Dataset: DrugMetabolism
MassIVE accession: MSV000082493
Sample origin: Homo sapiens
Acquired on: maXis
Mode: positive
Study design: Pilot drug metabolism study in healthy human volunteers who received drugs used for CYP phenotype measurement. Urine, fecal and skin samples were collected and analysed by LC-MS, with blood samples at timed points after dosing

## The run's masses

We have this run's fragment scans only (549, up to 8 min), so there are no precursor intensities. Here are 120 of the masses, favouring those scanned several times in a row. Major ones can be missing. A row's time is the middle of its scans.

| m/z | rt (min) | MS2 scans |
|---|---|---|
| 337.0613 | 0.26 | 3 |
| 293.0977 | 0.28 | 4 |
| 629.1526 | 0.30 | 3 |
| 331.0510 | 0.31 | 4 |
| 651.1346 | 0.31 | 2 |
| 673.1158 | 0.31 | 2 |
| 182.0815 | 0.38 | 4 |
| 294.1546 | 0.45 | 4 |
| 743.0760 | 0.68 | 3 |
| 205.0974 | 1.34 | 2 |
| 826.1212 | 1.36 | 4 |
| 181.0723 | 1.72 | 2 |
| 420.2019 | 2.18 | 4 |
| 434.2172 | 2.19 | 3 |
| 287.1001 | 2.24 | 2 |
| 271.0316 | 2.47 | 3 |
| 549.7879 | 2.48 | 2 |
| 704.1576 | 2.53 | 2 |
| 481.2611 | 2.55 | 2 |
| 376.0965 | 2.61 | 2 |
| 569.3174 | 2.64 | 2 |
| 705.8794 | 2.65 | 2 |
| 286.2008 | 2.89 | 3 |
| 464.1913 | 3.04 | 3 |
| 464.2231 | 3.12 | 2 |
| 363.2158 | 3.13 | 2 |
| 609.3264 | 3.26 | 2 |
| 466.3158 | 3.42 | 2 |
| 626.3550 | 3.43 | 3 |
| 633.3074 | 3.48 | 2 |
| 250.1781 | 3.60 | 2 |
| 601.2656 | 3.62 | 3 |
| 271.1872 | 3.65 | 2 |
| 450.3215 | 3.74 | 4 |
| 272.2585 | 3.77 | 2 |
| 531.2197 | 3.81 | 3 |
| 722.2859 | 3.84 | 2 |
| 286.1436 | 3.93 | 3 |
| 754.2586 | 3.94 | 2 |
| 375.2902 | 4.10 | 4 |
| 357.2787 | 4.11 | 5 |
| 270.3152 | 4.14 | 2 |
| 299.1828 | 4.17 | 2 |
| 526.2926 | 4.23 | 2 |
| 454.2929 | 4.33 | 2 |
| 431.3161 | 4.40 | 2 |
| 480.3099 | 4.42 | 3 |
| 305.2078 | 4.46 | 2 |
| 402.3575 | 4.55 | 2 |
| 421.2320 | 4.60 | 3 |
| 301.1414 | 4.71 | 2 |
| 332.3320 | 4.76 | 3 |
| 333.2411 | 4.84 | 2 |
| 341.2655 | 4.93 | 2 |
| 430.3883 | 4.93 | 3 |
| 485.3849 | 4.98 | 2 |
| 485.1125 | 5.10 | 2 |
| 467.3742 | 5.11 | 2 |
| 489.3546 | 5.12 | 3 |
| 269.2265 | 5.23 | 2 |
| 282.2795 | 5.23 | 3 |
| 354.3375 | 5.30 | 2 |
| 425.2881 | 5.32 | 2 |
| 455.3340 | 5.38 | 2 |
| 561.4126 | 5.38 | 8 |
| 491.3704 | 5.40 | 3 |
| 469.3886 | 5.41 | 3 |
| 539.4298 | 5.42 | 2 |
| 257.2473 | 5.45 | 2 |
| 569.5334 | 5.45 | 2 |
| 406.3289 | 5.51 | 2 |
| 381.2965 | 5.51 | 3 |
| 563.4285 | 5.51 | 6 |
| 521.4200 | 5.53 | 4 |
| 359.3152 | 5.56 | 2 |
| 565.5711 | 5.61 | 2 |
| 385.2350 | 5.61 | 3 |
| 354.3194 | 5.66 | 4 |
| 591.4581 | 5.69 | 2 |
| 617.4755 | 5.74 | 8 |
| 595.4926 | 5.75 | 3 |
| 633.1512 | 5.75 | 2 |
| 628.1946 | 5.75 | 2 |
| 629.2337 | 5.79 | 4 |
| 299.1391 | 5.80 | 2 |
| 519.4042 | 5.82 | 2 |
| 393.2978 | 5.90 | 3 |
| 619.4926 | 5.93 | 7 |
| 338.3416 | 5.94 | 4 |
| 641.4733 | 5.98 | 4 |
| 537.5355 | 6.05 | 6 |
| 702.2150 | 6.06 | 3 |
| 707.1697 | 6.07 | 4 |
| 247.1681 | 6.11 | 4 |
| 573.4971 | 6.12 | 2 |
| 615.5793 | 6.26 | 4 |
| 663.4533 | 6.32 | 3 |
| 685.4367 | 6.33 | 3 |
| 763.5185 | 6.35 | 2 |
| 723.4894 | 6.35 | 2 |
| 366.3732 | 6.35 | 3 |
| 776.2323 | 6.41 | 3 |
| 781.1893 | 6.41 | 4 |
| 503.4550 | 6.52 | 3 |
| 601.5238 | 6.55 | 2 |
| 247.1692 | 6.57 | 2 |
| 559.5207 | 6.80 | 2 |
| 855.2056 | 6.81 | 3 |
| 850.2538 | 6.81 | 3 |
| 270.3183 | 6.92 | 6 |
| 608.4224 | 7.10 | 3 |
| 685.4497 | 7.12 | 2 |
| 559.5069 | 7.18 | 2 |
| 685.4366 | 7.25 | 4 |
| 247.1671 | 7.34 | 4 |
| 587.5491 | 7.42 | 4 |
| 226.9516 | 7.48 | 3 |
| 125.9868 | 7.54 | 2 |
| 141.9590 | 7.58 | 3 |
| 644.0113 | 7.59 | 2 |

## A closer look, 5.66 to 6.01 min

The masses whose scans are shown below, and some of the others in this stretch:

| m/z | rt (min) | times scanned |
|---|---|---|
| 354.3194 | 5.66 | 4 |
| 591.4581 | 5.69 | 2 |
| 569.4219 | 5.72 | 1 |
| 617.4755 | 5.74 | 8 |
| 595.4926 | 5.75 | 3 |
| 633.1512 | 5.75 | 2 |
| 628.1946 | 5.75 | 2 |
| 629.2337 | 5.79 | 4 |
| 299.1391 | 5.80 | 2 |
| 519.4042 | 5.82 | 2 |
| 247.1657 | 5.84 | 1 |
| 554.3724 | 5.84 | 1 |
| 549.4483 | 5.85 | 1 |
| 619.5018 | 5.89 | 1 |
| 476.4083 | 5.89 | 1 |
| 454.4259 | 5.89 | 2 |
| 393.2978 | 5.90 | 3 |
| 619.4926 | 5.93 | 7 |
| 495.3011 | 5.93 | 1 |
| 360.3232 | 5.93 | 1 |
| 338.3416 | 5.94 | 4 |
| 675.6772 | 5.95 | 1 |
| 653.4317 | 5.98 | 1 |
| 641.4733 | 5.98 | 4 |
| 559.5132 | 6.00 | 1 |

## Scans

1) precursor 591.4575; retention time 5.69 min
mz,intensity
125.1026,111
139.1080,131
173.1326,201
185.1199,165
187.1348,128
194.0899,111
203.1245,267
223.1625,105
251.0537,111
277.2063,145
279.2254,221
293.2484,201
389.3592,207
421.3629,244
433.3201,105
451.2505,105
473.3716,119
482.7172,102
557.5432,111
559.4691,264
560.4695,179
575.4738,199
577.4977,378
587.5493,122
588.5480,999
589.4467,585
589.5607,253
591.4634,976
Tentative composition C36H63O6+. This scan alone may not settle the call. Much of the strong signal is not assigned to this ion.

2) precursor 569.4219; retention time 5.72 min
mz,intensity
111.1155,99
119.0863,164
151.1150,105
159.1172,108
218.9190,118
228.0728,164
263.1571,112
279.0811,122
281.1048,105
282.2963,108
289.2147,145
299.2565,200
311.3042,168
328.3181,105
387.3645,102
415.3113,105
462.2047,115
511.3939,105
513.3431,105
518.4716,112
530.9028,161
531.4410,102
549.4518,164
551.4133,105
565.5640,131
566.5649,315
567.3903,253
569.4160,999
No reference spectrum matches. No formula scored well. Precursor loses H2O to 551.4133. By mass alone: 119.0863 C9H11+, 111.1155 C8H15+.

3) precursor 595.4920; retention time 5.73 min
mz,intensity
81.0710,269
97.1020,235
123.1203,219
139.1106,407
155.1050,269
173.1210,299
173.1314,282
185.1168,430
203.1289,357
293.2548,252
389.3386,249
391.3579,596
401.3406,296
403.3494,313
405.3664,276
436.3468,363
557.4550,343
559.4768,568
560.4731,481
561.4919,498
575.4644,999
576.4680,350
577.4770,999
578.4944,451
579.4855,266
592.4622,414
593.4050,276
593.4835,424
Tentative composition C36H67O6+.

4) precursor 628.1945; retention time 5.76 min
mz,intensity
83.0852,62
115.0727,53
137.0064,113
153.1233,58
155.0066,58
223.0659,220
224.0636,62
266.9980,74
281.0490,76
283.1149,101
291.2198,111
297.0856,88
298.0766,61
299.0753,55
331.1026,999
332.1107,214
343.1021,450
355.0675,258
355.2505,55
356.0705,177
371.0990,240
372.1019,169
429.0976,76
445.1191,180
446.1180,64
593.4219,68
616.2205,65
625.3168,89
Likely siloxane background ion. This scan alone may not settle the call.

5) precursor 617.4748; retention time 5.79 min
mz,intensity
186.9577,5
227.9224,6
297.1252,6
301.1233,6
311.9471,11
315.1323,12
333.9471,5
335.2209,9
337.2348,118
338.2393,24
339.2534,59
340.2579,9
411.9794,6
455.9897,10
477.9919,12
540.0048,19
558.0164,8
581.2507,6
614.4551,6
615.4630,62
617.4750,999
Likely formula C36H66O6 ([M+Na]+, ion C36H66NaO6+).

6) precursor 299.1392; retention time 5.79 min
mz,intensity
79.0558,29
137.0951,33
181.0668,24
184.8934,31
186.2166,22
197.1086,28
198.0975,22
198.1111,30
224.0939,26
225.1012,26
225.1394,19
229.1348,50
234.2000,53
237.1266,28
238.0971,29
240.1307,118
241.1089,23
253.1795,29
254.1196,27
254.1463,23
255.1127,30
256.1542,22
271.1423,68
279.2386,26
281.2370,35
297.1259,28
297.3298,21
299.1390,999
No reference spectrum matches. No formula scored well. Precursor loses CH3NO to 254.1196, C2H2O3 to 225.1394. By mass alone: 79.0558 C6H7+.

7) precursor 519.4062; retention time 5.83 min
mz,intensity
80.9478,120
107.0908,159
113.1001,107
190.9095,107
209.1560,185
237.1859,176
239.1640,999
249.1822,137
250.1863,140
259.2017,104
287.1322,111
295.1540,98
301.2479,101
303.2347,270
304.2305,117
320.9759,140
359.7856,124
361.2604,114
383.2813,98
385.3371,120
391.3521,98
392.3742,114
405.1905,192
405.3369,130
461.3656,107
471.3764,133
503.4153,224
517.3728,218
Tentative composition C32H55O5+. This scan alone may not settle the call.

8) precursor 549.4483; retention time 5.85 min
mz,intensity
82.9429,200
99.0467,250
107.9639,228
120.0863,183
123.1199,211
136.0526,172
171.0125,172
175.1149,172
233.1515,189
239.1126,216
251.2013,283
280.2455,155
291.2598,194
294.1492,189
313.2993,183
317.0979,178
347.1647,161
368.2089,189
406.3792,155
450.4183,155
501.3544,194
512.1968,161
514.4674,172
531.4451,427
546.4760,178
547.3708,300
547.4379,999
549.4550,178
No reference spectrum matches. No formula scored well.

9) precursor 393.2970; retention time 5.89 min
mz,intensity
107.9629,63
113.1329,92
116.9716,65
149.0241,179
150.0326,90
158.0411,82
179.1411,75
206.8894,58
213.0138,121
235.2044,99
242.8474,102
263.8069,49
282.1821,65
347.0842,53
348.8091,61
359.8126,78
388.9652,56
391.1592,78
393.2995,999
Tentative composition C22H42NaO4+. This scan alone may not settle the call.

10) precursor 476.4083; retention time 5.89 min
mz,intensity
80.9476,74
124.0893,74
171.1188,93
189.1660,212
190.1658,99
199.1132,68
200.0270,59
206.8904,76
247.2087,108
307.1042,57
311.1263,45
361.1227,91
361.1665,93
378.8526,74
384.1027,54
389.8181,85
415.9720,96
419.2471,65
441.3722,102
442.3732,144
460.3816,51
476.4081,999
Tentative composition C28H55NNaO3+. Another ion of the same compound would help confirm this.

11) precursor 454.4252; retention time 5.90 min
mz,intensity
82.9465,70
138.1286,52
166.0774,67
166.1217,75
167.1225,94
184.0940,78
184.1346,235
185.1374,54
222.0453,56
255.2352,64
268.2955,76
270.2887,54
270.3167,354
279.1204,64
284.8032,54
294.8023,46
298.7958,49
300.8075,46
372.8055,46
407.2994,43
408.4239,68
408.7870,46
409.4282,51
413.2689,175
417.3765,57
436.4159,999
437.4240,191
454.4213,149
Tentatively 10-(octadecylamino)-10-oxodecanoic acid, CCCCCCCCCCCCCCCCCCNC(=O)CCCCCCCCC(=O)O or a related isomer (C28H55NO3, [M+H]+). Likely class: Fatty Acyls.
Peak assignments: 436.4159 = C28H54NO2+ (loss of H2O); 408.4239 = C27H54NO+ (loss of CH2O2); 270.3167 = C18H40N+; 255.2352 = C16H31O2+; 184.1346 = C10H18NO2+; 166.1217 = C10H16NO+; 138.1286 = C9H16N+

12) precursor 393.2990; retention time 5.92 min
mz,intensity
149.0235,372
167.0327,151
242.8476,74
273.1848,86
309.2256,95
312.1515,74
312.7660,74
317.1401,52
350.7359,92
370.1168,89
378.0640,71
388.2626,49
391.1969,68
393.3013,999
Tentative composition C22H42NaO4+. This scan alone may not settle the call.

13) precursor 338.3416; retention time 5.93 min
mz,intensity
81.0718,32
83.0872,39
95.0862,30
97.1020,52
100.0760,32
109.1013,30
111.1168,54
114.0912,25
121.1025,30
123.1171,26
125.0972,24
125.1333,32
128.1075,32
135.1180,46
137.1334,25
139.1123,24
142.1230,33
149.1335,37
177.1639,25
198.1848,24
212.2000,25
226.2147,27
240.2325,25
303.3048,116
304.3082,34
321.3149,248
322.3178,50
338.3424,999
C22H43NO, seen as [M+H]+: FA 22:1 amide. Double-bond position and branching are not determined. Belongs to fatty acid amide.
Peak assignments: 338.3424 = precursor; 321.3149 = C22H41O+ (loss of NH3); 303.3048 = C22H39+ (loss of H2O + NH3); 240.2325 = C15H30NO+ (loss of C7H14); 212.2000 = C13H26NO+; 198.1848 = C12H24NO+; 177.1639 = C13H21+; 149.1335 = C11H17+; 142.1230 = C8H16NO+; 139.1123 = C9H15O+; 137.1334 = C10H17+; 135.1180 = C10H15+; 128.1075 = C7H14NO+; 125.1333 = C9H17+; 125.0972 = C8H13O+; 123.1171 = C9H15+; 121.1025 = C9H13+; 114.0912 = C6H12NO+; 111.1168 = C8H15+; 109.1013 = C8H13+; 100.0760 = C5H10NO+; 97.1020 = C7H13+; 95.0862 = C7H11+; 83.0872 = C6H11+; 81.0718 = C6H9+

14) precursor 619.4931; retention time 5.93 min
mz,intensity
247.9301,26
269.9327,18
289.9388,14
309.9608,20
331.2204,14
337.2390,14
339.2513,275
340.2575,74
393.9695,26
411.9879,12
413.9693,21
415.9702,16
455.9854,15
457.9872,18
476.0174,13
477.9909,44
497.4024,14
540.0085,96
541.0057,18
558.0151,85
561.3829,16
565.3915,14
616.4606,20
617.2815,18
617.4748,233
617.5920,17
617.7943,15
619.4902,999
Tentative composition C38H67O6+. This scan alone may not settle the call.

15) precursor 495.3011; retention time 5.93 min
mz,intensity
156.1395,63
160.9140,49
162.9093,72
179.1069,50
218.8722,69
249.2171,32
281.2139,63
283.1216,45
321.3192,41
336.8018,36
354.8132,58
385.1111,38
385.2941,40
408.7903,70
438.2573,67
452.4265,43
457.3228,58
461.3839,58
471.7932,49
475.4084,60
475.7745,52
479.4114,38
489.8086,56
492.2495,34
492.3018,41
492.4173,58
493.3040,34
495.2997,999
Composition C29H45NaO3P+; not identified further. Another ion of the same compound would help confirm this.

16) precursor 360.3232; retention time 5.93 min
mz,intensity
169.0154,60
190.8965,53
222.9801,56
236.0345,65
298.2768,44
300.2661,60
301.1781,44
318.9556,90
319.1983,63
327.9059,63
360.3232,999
Appears at about the same time as scan 13, and together they fit one molecule, C22H43NO, as [M+H]+ there and [M+Na]+ here. The ion is then C22H43NNaO+.

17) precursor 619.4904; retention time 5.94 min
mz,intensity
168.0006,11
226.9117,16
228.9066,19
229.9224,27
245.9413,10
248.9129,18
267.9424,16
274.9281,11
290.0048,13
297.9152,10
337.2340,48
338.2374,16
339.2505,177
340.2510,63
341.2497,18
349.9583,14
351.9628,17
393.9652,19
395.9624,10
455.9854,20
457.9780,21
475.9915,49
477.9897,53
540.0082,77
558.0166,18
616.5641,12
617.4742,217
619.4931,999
Tentative composition C38H67O6+. This scan alone may not settle the call.

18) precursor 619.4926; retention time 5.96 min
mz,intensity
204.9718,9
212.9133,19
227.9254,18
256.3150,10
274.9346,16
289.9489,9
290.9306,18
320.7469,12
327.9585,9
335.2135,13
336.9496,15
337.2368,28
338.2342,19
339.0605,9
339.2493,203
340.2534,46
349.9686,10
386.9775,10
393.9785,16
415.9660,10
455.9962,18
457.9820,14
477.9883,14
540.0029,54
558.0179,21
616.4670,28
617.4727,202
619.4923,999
Tentative composition C38H67O6+. This scan alone may not settle the call.

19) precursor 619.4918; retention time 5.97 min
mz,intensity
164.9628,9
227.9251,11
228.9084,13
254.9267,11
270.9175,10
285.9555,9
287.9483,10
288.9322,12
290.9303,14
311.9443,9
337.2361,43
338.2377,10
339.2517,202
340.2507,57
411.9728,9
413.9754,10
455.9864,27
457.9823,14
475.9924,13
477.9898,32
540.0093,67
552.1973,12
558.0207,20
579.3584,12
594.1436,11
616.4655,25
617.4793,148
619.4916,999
Tentative composition C38H67O6+. This scan alone may not settle the call.

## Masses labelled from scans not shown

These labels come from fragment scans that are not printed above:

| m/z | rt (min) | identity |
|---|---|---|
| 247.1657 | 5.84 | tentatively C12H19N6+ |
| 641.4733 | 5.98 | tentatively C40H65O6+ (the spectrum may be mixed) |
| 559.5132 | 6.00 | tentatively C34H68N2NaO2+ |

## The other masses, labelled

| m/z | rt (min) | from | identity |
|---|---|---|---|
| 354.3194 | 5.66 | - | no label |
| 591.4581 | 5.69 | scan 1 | tentatively C36H63O6+ (the spectrum may be mixed) |
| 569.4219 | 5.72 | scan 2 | no label |
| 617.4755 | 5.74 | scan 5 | probably C36H66O6 [M+Na]+ |
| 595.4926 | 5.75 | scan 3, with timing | probably [M+H]+ of the molecule that gives 617.4755 (C36H66O6) |
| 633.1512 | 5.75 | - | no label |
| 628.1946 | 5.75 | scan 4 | probably a siloxane background ion |
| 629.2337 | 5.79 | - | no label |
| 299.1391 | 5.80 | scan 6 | no label |
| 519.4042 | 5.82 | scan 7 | tentatively C32H55O5+ |
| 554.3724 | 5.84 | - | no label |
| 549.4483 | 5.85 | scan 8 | no label |
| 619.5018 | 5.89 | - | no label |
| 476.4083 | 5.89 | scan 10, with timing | probably [M+Na]+ of the molecule that gives 454.4259 (tentatively 10-(octadecylamino)-10-oxodecanoic acid or an isomer), usually a lab contaminant |
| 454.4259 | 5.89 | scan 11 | tentatively 10-(octadecylamino)-10-oxodecanoic acid or an isomer, C28H55NO3 [M+H]+, usually a lab contaminant |
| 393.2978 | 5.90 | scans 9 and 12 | tentatively C22H42NaO4+ |
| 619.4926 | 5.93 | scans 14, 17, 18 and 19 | tentatively C38H67O6+ |
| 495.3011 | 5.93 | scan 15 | probably C29H45NaO3P+ |
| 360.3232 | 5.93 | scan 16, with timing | probably [M+Na]+ of the molecule that gives 338.3416 (putatively FA 22:1 amide), usually a lab contaminant |
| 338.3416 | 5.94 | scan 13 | putatively FA 22:1 amide, C22H43NO [M+H]+, usually a lab contaminant |
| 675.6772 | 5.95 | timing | probably [2M+H]+ of the molecule that gives 338.3416 (putatively FA 22:1 amide), usually a lab contaminant |
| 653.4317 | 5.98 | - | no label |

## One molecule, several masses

- At 5.74 min, 2 masses probably come from one molecule, C36H66O6: 617.4755 [M+Na]+ and 595.4926 [M+H]+.
- At 5.89 min, 2 masses probably come from one molecule, tentatively 10-(octadecylamino)-10-oxodecanoic acid or an isomer (C28H55NO3), usually a lab contaminant: 454.4259 [M+H]+ and 476.4083 [M+Na]+.
- At 5.94 min, 3 masses probably come from one molecule, putatively FA 22:1 amide (C22H43NO), usually a lab contaminant: 338.3416 [M+H]+, 360.3232 [M+Na]+ and 675.6772 [2M+H]+.